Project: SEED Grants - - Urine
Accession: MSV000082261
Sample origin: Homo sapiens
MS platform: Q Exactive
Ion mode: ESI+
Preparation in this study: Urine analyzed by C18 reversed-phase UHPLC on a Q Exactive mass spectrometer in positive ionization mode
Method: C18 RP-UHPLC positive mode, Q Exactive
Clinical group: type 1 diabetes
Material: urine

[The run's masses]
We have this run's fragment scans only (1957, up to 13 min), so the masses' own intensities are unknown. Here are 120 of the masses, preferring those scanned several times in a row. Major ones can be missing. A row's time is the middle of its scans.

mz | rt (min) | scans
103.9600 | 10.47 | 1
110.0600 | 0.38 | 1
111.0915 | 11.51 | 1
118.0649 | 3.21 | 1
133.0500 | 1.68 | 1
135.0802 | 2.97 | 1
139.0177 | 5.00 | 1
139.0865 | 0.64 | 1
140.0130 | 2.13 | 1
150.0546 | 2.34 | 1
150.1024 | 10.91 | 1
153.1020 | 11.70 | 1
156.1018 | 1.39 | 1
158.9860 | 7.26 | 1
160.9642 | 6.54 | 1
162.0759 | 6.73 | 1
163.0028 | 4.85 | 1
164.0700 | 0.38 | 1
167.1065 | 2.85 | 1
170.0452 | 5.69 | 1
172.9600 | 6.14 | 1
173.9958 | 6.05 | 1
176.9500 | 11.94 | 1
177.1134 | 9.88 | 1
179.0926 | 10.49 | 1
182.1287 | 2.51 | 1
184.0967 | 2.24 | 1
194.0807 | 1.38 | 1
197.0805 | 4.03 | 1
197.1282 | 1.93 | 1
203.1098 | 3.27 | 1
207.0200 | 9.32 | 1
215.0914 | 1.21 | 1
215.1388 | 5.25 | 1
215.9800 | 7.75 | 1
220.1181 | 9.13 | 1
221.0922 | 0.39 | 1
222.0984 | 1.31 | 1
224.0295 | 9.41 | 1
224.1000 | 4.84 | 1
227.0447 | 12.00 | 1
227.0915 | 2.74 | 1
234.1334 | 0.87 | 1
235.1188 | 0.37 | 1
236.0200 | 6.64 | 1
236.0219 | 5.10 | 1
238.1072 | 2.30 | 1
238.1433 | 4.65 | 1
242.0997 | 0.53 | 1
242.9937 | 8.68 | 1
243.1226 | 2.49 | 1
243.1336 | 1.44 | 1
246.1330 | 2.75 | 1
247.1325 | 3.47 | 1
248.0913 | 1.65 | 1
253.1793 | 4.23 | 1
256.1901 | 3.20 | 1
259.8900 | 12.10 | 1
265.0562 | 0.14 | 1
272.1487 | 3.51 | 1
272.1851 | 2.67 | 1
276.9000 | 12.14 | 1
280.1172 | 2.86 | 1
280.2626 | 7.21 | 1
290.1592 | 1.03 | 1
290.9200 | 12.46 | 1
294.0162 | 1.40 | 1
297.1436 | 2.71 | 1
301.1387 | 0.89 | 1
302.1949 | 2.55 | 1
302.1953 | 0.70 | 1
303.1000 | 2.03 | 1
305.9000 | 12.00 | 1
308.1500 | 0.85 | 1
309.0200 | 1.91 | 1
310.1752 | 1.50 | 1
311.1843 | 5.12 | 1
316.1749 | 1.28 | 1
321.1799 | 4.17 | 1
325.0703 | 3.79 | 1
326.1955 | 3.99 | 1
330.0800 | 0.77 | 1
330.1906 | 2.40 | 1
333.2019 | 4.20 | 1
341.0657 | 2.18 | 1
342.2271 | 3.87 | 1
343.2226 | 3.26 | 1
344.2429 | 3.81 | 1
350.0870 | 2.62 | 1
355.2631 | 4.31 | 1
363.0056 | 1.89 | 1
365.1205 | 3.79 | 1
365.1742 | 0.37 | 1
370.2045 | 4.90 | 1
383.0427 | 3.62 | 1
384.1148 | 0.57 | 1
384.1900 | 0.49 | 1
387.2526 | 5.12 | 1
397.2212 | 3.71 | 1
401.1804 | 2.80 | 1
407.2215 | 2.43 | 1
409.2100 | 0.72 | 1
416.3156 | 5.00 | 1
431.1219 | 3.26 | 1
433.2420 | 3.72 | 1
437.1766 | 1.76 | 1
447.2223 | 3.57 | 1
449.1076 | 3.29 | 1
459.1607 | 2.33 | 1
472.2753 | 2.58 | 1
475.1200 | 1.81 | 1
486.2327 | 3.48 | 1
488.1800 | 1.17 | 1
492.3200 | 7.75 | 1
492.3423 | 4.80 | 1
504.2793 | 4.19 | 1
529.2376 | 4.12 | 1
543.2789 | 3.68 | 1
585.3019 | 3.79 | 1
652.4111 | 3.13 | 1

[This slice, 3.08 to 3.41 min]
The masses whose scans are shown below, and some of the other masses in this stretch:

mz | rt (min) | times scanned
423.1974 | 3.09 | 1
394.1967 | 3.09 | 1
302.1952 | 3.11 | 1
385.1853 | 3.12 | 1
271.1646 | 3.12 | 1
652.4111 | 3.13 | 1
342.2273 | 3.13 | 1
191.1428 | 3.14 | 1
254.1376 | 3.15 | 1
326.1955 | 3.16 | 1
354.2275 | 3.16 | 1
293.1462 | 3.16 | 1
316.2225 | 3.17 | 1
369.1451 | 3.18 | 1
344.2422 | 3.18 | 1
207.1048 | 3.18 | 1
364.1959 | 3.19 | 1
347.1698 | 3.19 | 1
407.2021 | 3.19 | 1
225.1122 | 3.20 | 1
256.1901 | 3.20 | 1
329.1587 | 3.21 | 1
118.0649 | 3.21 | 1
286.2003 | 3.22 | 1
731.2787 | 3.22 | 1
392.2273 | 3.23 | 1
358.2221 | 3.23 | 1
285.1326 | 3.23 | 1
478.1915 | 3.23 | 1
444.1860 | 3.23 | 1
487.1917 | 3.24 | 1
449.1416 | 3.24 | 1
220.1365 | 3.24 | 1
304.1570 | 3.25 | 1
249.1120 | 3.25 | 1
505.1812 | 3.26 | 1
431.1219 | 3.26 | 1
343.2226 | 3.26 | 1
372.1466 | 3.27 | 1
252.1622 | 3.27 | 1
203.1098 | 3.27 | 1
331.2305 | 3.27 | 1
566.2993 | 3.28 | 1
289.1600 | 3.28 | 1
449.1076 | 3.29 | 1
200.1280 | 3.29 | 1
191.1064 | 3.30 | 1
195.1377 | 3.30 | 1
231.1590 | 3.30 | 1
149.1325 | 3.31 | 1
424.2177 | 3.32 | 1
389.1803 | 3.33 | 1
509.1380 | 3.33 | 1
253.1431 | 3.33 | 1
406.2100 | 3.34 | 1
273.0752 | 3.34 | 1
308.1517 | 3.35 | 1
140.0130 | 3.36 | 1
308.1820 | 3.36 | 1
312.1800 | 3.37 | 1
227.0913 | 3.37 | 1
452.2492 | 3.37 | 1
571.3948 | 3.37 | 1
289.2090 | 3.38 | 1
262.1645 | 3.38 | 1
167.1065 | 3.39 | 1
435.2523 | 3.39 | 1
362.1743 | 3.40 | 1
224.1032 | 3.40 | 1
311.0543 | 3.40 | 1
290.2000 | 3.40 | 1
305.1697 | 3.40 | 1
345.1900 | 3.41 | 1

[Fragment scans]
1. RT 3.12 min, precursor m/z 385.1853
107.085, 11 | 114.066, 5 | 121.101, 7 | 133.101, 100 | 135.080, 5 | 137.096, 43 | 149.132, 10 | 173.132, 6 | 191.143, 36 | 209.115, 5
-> Likely formula C19H28O8 ([M+H]+, ion C19H29O8+). Class: Fatty Acyls.
Peak formulas, by exact mass:
  107.085 C8H11+
  121.101 C9H13+
  133.101 C10H13+
  135.080 C9H11O+
  137.096 C9H13O+
  149.132 C11H17+
  173.132 C13H17+
  191.143 C13H19O+
Possible structures for C19H28O8 [M+H]+ (probability):
  CC1=CC(=O)CC(C)(C)C1C=CC(C)OC1OC(C(=O)O)C(O)C(O)C1O (in silico) 13%
  something else 87%

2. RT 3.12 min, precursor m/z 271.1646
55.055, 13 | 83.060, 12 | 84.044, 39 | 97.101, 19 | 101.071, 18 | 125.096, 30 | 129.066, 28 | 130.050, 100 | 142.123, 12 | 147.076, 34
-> The ion is C13H23N2O4+. Class: Carboxylic acids and derivatives.
Peak formulas, by exact mass:
  55.055 C4H7+
  83.060 C4H7N2+
  84.044 C4H6NO+
  97.101 C7H13+
  101.071 C4H9N2O+
  125.096 C8H13O+
  129.066 C5H9N2O2+
  130.050 C5H8NO3+
  142.123 C8H16NO+
  147.076 C5H11N2O3+

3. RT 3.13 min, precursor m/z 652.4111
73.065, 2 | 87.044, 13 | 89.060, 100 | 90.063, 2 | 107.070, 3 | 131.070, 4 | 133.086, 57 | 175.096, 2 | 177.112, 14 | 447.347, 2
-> C28H58O15, [M+NH4]+: HO-PEG14-OH or an isomer (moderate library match). OCCOCCOCCOCCOCCOCCOCCOCCOCCOCCOCCOCCOCCOCCO.
Peak formulas, by exact mass:
  73.065 C4H9O+
  87.044 C4H7O2+
  89.060 C4H9O2+
  131.070 C6H11O3+
  133.086 C6H13O3+
  175.096 C8H15O4+
  177.112 C8H17O4+

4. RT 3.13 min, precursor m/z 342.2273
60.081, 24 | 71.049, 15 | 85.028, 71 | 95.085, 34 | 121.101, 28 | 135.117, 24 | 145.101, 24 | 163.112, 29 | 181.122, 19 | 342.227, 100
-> CAR 11:2;O, C18H31NO5, [M+H]+; acylcarnitine by its class-specific fragments.
Peak formulas, by exact mass:
  60.081 C3H10N+
  71.049 C4H7O+
  85.028 C4H5O2+
  95.085 C7H11+
  121.101 C9H13+
  135.117 C10H15+
  145.101 C11H13+
  163.112 C11H15O+
  181.122 C11H17O2+
  342.227 C18H32NO5+ precursor

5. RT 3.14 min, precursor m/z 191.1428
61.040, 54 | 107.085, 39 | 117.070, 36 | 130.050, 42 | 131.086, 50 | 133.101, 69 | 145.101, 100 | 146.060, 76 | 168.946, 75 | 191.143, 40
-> The ion is C13H19O+.
Peak formulas, by exact mass:
  107.085 C8H11+ (C5H8O lost)
  117.070 C9H9+ (C4H10O lost)
  131.086 C10H11+ (C3H8O lost)
  133.101 C10H13+ (C3H6O lost)
  145.101 C11H13+ (C2H6O lost)
  191.143 C13H19O+ precursor

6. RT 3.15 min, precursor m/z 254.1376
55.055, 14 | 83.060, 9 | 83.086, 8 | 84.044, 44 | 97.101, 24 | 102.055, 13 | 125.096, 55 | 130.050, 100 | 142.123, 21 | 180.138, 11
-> The ion is C13H20NO4+. Class: Carboxylic acids and derivatives.
Peak formulas, by exact mass:
  55.055 C4H7+
  83.086 C6H11+
  84.044 C4H6NO+
  97.101 C7H13+
  102.055 C4H8NO2+
  125.096 C8H13O+
  130.050 C5H8NO3+
  142.123 C8H16NO+
  180.138 C11H18NO+ (C2H2O3 lost)

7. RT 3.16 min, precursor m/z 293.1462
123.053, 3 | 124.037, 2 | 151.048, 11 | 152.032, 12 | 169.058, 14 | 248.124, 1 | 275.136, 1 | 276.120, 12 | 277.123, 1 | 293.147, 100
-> A weak lead: FA 8:1 amide of glutamine, C13H22N2O4, [M+Na]+.
Peak formulas, by exact mass:
  123.053 C4H8N2NaO+
  124.037 C4H7NNaO2+
  151.048 C5H8N2NaO2+
  152.032 C5H7NNaO3+
  169.058 C5H10N2NaO3+
  275.136 C13H20N2NaO3+ (H2O lost)
  276.120 C13H19NNaO4+ (NH3 lost)
  293.147 C13H22N2NaO4+ precursor

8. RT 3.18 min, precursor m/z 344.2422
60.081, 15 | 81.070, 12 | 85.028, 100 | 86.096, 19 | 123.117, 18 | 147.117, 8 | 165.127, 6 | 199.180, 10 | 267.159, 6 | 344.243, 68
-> Level 3: CAR 11:1;O | C18H33NO5 | [M+H]+.
Peak formulas, by exact mass:
  60.081 C3H10N+
  81.070 C6H9+
  85.028 C4H5O2+
  86.096 C5H12N+
  123.117 C9H15+
  147.117 C11H15+
  165.127 C11H17O+
  267.159 C15H23O4+
  344.243 C18H34NO5+ precursor

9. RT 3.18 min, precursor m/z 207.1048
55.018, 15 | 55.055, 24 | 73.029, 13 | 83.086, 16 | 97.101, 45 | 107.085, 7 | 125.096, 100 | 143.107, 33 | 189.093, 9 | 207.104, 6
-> The ion is C9H19O3S+.
Peak formulas, by exact mass:
  55.018 C3H3O+
  55.055 C4H7+
  73.029 C3H5O2+
  83.086 C6H11+
  97.101 C7H13+
  107.085 C8H11+
  125.096 C8H13O+
  143.107 C8H15O2+ (CH4OS lost)
  189.093 C9H17O2S+ (H2O lost)
  207.104 C9H19O3S+ precursor

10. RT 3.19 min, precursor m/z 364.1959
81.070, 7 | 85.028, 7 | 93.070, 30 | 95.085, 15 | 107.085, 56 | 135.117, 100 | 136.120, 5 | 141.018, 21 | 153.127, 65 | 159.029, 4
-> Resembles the [M+NH4]+ spectrum of 2-(hydroxymethyl)-6-(6-hydroxy-6-methyl-3-propan-2-ylcyclohex-3-en-1-yl)oxyoxane-3,4,5-triol (CC(C)C1=CCC(C)(O)C(OC2OC(CO)C(O)C(O)C2O)C1, m/z 350.2173); the precursor differs by +O -H2. Formula C16H26O8, [M+NH4]+. Probably CH2 oxidized to a carbonyl; the site is not known. Treat the relationship as a lead only.
Peak formulas, by exact mass:
  81.070 C6H9+
  85.028 C4H5O2+
  93.070 C7H9+
  95.085 C7H11+
  107.085 C8H11+
  135.117 C10H15+
  141.018 C6H5O4+
  153.127 C10H17O+
  159.029 C6H7O5+

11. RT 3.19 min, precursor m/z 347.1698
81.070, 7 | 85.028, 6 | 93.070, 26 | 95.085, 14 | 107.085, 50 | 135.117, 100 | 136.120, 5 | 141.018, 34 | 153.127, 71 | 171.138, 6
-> Appears at about the same time as scan 10, and the two masses fit one molecule, C16H26O8, as [M+NH4]+ there and [M+H]+ here. So this ion is probably C16H27O8+.
Peak formulas, by exact mass:
  81.070 C6H9+
  85.028 C4H5O2+
  93.070 C7H9+
  95.085 C7H11+
  107.085 C8H11+
  135.117 C10H15+
  141.018 C6H5O4+
  153.127 C10H17O+
  171.138 C10H19O2+

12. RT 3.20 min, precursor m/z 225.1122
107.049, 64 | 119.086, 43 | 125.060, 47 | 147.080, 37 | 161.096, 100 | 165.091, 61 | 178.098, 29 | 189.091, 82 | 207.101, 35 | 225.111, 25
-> The ion is C12H17O4+.
Peak formulas, by exact mass:
  107.049 C7H7O+
  119.086 C9H11+
  125.060 C7H9O2+
  147.080 C10H11O+ (C2H6O3 lost)
  161.096 C11H13O+ (CH2O2 + H2O lost)
  165.091 C10H13O2+ (C2H4O2 lost)
  178.098 C11H14O2+•
  189.091 C12H13O2+ (2 H2O lost)
  207.101 C12H15O3+ (H2O lost)
  225.111 C12H17O4+ precursor

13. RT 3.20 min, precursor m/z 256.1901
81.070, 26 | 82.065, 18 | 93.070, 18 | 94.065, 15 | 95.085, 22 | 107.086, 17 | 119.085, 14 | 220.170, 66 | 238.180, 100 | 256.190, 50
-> The ion is C14H26NO3+.
Peak formulas, by exact mass:
  81.070 C6H9+
  82.065 C5H8N+
  93.070 C7H9+
  94.065 C6H8N+
  95.085 C7H11+
  107.086 C8H11+
  119.085 C9H11+
  220.170 C14H22NO+ (2 H2O lost)
  238.180 C14H24NO2+ (H2O lost)
  256.190 C14H26NO3+ precursor

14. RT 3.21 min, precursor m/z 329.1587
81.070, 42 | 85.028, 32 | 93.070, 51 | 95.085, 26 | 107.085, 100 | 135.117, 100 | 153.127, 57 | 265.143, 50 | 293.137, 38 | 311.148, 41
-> The ion is C16H25O7+.
Peak formulas, by exact mass:
  81.070 C6H9+
  85.028 C4H5O2+
  93.070 C7H9+
  95.085 C7H11+
  107.085 C8H11+
  135.117 C10H15+
  153.127 C10H17O+
  265.143 C15H21O4+ (CH2O2 + H2O lost)
  293.137 C16H21O5+ (2 H2O lost)
  311.148 C16H23O6+ (H2O lost)

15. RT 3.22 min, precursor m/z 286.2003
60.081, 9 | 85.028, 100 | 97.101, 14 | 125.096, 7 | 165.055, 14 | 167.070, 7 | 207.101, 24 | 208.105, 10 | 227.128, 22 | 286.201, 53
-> acylcarnitine; CAR 8:1; C15H27NO4; [M+H]+. The chain is known only by its carbons and double bonds.
Peak formulas, by exact mass:
  60.081 C3H10N+
  85.028 C4H5O2+
  97.101 C7H13+
  125.096 C8H13O+
  227.128 C12H19O4+ (C3H9N lost)
  286.201 C15H28NO4+ precursor

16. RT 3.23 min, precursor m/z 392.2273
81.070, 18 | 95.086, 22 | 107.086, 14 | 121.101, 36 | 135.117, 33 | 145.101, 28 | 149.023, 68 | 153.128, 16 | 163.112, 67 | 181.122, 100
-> Likely formula C18H30O8 ([M+NH4]+, ion C18H34NO8+).
Peak formulas, by exact mass:
  81.070 C6H9+
  95.086 C7H11+
  107.086 C8H11+
  121.101 C9H13+
  135.117 C10H15+
  145.101 C11H13+
  149.023 C8H5O3+
  153.128 C10H17O+
  163.112 C11H15O+
  181.122 C11H17O2+

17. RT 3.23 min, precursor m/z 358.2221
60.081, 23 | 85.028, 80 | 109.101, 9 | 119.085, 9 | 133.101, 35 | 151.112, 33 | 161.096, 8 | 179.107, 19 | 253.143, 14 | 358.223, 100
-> [M+H]+ of CAR 11:2;O2, C18H31NO6 (rule-based lipid annotation). Only the carbons, unsaturation and extra oxygens of the chain are known.
Peak formulas, by exact mass:
  60.081 C3H10N+
  85.028 C4H5O2+
  109.101 C8H13+
  119.085 C9H11+
  133.101 C10H13+
  151.112 C10H15O+
  161.096 C11H13O+
  179.107 C11H15O2+
  253.143 C14H21O4+
  358.223 C18H32NO6+ precursor

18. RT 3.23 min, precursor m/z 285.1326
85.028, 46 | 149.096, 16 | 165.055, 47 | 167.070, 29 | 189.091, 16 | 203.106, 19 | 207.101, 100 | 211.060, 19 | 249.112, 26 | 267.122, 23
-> The ion is C14H21O6+.
Peak formulas, by exact mass:
  85.028 C4H5O2+
  149.096 C10H13O+
  165.055 C9H9O3+
  167.070 C9H11O3+
  189.091 C12H13O2+
  203.106 C13H15O2+
  207.101 C12H15O3+ (C2H6O3 lost)
  211.060 C10H11O5+ (C4H10O lost)
  249.112 C14H17O4+ (2 H2O lost)
  267.122 C14H19O5+ (H2O lost)

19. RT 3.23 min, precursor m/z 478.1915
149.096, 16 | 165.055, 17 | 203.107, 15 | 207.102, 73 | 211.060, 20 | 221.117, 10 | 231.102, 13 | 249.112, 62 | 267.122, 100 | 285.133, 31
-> Likely formula C20H28O12 ([M+NH4]+, ion C20H32NO12+).
Peak formulas, by exact mass:
  149.096 C10H13O+
  165.055 C9H9O3+
  203.107 C13H15O2+
  207.102 C12H15O3+
  211.060 C10H11O5+
  221.117 C13H17O3+
  231.102 C14H15O3+
  249.112 C14H17O4+
  267.122 C14H19O5+
  285.133 C14H21O6+

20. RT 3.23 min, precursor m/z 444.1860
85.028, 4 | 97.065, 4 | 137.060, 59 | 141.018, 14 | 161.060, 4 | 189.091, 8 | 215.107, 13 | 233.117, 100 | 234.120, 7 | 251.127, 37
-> Likely formula C20H26O10 ([M+NH4]+, ion C20H30NO10+). Class: Organooxygen compounds.
Peak formulas, by exact mass:
  85.028 C4H5O2+
  97.065 C6H9O+
  137.060 C8H9O2+
  141.018 C6H5O4+
  189.091 C12H13O2+
  215.107 C14H15O2+
  233.117 C14H17O3+
  251.127 C14H19O4+
Possible structures for C20H26O10 [M+NH4]+ (probability):
  delta-CEHC glucuronide, Cc1cc(OC2OC(C(=O)O)C(O)C(O)C2O)cc2c1OC(C)(CCC(=O)O)CC2 14%
  something else 86%

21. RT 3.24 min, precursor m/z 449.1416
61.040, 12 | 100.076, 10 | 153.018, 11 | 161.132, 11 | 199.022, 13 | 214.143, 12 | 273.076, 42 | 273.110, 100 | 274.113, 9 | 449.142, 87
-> Appears at about the same time as scan 20, and together they fit one molecule, C20H26O10, as [M+NH4]+ there and [M+Na]+ here. The ion is then C20H26NaO10+.
Peak formulas, by exact mass:
  153.018 C7H5O4+
  161.132 C12H17+
  199.022 C6H8NaO6+
  273.076 C15H13O5+
  273.110 C14H18NaO4+
  449.142 C20H26NaO10+ precursor

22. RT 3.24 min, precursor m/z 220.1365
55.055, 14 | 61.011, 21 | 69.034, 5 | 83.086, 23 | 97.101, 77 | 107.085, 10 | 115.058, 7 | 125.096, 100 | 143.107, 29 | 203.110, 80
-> The ion is C10H22NO2S+. Class: Lactones.
Peak formulas, by exact mass:
  55.055 C4H7+
  61.011 C2H5S+
  69.034 C4H5O+
  83.086 C6H11+
  97.101 C7H13+
  107.085 C8H11+
  115.058 C6H11S+
  125.096 C8H13O+
  143.107 C8H15O2+ (C2H7NS lost)
  203.110 C10H19O2S+ (NH3 lost)

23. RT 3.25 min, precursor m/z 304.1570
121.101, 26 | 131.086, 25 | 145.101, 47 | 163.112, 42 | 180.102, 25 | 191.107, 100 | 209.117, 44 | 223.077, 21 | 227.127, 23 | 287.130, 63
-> Formula only (level 4): ion C14H26NO4S+; adduct uncertain.
Peak formulas, by exact mass:
  121.101 C9H13+
  131.086 C10H11+
  145.101 C11H13+
  163.112 C11H15O+
  180.102 C10H14NO2+
  191.107 C12H15O2+
  209.117 C12H17O3+
  227.127 C12H19O4+ (C2H7NS lost)
  287.130 C14H23O4S+ (NH3 lost)

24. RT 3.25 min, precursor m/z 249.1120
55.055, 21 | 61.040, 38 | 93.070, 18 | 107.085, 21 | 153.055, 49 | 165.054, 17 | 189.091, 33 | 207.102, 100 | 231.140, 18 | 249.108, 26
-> The ion is C14H17O4+.
Peak formulas, by exact mass:
  55.055 C4H7+
  93.070 C7H9+
  107.085 C8H11+
  153.055 C8H9O3+ (C6H8O lost)
  165.054 C9H9O3+ (C5H8O lost)
  189.091 C12H13O2+ (C2H4O2 lost)
  207.102 C12H15O3+ (C2H2O lost)

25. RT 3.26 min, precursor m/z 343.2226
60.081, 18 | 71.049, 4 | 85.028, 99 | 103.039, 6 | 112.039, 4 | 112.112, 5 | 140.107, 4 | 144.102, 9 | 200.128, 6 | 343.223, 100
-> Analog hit: CAR 8:1 | [M+H]+ | delta +57.0215 | +C2H3NO. Formula C17H30N2O5, [M+H]+. The formula is firmer than the structure.
Peak formulas, by exact mass:
  60.081 C3H10N+
  85.028 C4H5O2+
  112.039 C5H6NO2+
  144.102 C7H14NO2+
  200.128 C10H18NO3+
  343.223 C17H31N2O5+ precursor

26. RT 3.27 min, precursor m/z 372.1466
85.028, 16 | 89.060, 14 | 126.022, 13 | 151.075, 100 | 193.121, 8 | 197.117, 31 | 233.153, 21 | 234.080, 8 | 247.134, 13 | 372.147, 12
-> Likely formula C17H25NO6S ([M+H]+, ion C17H26NO6S+). Class: Benzopyrans.
Peak formulas, by exact mass:
  85.028 C4H5O2+
  89.060 C4H9O2+
  126.022 C2H8NO3S+
  151.075 C9H11O2+
  197.117 C11H17O3+
  233.153 C15H21O2+
  234.080 C9H16NO4S+
  247.134 C15H19O3+
  372.147 C17H26NO6S+ precursor
Possible structures for C17H25NO6S [M+H]+ (probability):
  Cc1c(O)cc2c(c1C)OC(C)(CCC(=O)NCCS(=O)(=O)O)CC2 (in silico) 21%
  something else 79%

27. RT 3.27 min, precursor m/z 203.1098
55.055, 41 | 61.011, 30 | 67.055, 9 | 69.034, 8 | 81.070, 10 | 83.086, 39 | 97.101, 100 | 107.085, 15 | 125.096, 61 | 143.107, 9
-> The ion is C10H19O2S+.
Peak formulas, by exact mass:
  55.055 C4H7+
  61.011 C2H5S+
  67.055 C5H7+
  69.034 C4H5O+
  81.070 C6H9+
  83.086 C6H11+
  97.101 C7H13+
  107.085 C8H11+
  125.096 C8H13O+ (C2H6OS lost)
  143.107 C8H15O2+ (C2H4S lost)

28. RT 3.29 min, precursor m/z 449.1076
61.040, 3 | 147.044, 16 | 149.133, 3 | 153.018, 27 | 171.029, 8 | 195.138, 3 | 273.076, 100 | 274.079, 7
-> The ion is C21H21O11+. Class: Flavonoids.
Peak formulas, by exact mass:
  147.044 C9H7O2+
  153.018 C7H5O4+
  171.029 C7H7O5+
  273.076 C15H13O5+

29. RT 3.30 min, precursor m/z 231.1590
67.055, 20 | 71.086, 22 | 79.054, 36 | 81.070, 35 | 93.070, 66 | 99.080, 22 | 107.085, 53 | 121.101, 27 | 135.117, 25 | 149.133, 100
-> The ion is C12H23O4+. Class: Fatty Acyls.
Peak formulas, by exact mass:
  67.055 C5H7+
  71.086 C5H11+
  79.054 C6H7+
  81.070 C6H9+
  93.070 C7H9+
  99.080 C6H11O+
  107.085 C8H11+
  121.101 C9H13+
  135.117 C10H15+
  149.133 C11H17+

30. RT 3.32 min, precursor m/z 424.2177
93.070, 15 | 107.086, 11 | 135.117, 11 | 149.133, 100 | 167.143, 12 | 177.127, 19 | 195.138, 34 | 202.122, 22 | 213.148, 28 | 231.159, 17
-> The ion is C18H34NO10+.
Peak formulas, by exact mass:
  93.070 C7H9+
  107.086 C8H11+
  135.117 C10H15+
  149.133 C11H17+
  167.143 C11H19O+
  177.127 C12H17O+
  195.138 C12H19O2+
  202.122 C13H16NO+
  213.148 C12H21O3+
  231.159 C12H23O4+

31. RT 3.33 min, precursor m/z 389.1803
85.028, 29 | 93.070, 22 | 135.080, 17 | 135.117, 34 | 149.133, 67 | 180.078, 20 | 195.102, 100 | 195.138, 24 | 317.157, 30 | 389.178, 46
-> The ion is C18H29O9+. A better scan would help confirm this.
Peak formulas, by exact mass:
  85.028 C4H5O2+
  93.070 C7H9+
  135.080 C9H11O+
  135.117 C10H15+
  149.133 C11H17+
  180.078 C10H12O3+•
  195.102 C11H15O3+
  195.138 C12H19O2+
  389.178 C18H29O9+ precursor

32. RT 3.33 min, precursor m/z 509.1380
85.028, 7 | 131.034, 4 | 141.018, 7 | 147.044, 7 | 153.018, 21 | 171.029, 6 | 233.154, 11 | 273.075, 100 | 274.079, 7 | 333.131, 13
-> Small ions: 85.028 C4H5O2+. Ranked ion formulas (unconfirmed): C22H25N2O12+ 0.11. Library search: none.

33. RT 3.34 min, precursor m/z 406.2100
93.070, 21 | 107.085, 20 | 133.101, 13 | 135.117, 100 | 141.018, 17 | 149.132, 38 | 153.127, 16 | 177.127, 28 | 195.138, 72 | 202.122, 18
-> Small ions: 153.127 C10H17O+, 149.132 C11H17+, 135.117 C10H15+, 133.101 C10H13+, 107.085 C8H11+, 93.070 C7H9+. Formula: undetermined. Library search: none.

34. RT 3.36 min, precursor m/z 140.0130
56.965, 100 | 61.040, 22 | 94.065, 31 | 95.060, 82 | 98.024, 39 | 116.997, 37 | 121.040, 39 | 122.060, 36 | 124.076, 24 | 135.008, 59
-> Formula: undetermined. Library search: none.

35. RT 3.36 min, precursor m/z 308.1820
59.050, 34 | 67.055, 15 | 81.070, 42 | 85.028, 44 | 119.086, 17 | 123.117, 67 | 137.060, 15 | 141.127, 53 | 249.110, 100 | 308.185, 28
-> Losses from the precursor: C3H9N to 249.110. Small ions: 141.127 C9H17O+, 123.117 C9H15+, 85.028 C4H5O2+, 81.070 C6H9+, 67.055 C5H7+, 59.050 C3H7O+. Formula: undetermined. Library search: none.

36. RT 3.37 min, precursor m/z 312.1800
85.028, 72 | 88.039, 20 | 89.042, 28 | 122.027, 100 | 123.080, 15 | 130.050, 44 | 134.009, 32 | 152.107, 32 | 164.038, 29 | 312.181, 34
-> Ion formula probably C16H26NO5+. A better scan would help confirm this.
Peak formulas, by exact mass:
  85.028 C4H5O2+
  88.039 C3H6NO2+
  123.080 C8H11O+
  130.050 C5H8NO3+
  134.009 C3H4NO5+
  152.107 C9H14NO+
  312.181 C16H26NO5+ precursor

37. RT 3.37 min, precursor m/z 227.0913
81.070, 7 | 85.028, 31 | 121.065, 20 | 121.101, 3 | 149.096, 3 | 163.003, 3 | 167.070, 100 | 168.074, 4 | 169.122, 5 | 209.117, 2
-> Likely formula C11H14O5 ([M+H]+, ion C11H15O5+).
Peak formulas, by exact mass:
  81.070 C6H9+
  85.028 C4H5O2+
  121.065 C8H9O+
  167.070 C9H11O3+ (C2H4O2 lost)

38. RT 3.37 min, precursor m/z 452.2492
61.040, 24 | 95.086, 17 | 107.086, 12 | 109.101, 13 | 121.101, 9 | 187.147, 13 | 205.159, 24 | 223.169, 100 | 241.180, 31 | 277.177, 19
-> Likely formula C20H34O10 ([M+NH4]+, ion C20H38NO10+).
Peak formulas, by exact mass:
  95.086 C7H11+
  107.086 C8H11+
  109.101 C8H13+
  121.101 C9H13+
  187.147 C14H19+
  205.159 C14H21O+
  223.169 C14H23O2+
  241.180 C14H25O3+

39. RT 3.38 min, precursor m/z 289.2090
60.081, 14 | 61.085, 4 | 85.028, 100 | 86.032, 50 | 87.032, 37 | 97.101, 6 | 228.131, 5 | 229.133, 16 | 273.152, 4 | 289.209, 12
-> Small ions: 85.028 C4H5O2+, 60.081 C3H10N+. Often a marker: 85.028 (the acylcarnitine marker); isomers are possible. Formula: undetermined. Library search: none.

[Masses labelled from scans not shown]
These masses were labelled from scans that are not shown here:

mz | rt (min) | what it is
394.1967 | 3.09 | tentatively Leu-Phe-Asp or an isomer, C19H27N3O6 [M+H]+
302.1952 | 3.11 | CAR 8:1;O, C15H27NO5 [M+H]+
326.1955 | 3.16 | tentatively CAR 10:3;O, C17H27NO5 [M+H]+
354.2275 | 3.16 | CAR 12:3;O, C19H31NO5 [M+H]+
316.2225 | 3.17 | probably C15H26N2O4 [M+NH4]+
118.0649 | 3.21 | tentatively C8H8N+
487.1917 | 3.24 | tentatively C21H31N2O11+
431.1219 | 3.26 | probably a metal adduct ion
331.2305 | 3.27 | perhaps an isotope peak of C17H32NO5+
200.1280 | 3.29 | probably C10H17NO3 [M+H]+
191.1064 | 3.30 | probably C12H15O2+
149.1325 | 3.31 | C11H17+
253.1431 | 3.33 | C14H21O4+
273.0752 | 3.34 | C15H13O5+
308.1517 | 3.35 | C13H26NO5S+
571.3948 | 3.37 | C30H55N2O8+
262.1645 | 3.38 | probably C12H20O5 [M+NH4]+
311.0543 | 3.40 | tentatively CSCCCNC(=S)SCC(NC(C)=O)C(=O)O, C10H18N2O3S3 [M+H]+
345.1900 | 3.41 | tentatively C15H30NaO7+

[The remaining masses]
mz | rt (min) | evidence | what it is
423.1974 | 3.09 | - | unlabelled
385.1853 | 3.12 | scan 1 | probably C19H28O8 [M+H]+
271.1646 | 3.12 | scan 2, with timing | probably [M+H]+ of the molecule that gives 293.1462 (tentatively FA 8:1 amide of glutamine)
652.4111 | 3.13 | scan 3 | tentatively HO-PEG14-OH or an isomer, C28H58O15 [M+NH4]+, usually a lab contaminant
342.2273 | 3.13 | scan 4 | CAR 11:2;O, C18H31NO5 [M+H]+
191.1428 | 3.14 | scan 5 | C13H19O+
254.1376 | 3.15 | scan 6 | C13H20NO4+
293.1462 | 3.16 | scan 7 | tentatively FA 8:1 amide of glutamine, C13H22N2O4 [M+Na]+
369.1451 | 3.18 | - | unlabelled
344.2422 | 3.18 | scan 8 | CAR 11:1;O, C18H33NO5 [M+H]+
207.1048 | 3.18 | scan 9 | C9H19O3S+
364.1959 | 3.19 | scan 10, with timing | probably [M+NH4]+ of the molecule that gives 347.1698 (C16H26O8)
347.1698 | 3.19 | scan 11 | probably C16H26O8 [M+H]+
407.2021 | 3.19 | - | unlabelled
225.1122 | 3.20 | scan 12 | C12H17O4+
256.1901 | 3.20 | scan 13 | C14H26NO3+
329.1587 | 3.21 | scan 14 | C16H25O7+
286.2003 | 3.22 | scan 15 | CAR 8:1, C15H27NO4 [M+H]+
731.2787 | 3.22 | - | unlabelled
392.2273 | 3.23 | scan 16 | probably C18H30O8 [M+NH4]+
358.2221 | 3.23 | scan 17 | CAR 11:2;O2, C18H31NO6 [M+H]+
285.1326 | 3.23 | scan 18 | C14H21O6+
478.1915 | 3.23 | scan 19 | probably C20H28O12 [M+NH4]+
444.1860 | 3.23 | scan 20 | probably C20H26O10 [M+NH4]+
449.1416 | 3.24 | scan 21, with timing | probably [M+Na]+ of the molecule that gives 444.1860 (C20H26O10)
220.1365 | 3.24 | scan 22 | C10H22NO2S+
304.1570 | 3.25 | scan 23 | C14H26NO4S+
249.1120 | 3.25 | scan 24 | C14H17O4+
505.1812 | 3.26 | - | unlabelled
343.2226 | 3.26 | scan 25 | probably C17H30N2O5 [M+H]+
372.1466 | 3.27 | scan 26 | probably C17H25NO6S [M+H]+
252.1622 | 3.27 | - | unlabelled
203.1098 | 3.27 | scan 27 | C10H19O2S+
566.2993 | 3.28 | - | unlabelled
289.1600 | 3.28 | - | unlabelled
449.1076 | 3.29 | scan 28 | C21H21O11+
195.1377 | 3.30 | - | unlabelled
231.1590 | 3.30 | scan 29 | C12H23O4+
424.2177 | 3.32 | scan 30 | C18H34NO10+
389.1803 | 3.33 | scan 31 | probably C18H29O9+
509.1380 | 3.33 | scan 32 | unlabelled
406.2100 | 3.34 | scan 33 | unlabelled
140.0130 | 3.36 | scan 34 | unlabelled
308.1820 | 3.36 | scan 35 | unlabelled
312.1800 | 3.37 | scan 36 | tentatively C16H26NO5+
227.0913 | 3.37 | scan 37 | probably C11H14O5 [M+H]+
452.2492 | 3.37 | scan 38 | probably C20H34O10 [M+NH4]+
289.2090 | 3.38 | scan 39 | unlabelled
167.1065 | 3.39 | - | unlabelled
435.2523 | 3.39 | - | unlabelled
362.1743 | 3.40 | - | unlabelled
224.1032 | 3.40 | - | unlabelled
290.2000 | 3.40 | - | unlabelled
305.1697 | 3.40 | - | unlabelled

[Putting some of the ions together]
- At 3.16 min, 2 masses probably come from one molecule, tentatively FA 8:1 amide of glutamine (C13H22N2O4): 293.1462 [M+Na]+ and 271.1646 [M+H]+.
- At 3.19 min, 2 masses probably come from one molecule, C16H26O8: 347.1698 [M+H]+ and 364.1959 [M+NH4]+.
- At 3.23 min, 2 masses probably come from one molecule, C20H26O10: 444.1860 [M+NH4]+ and 449.1416 [M+Na]+.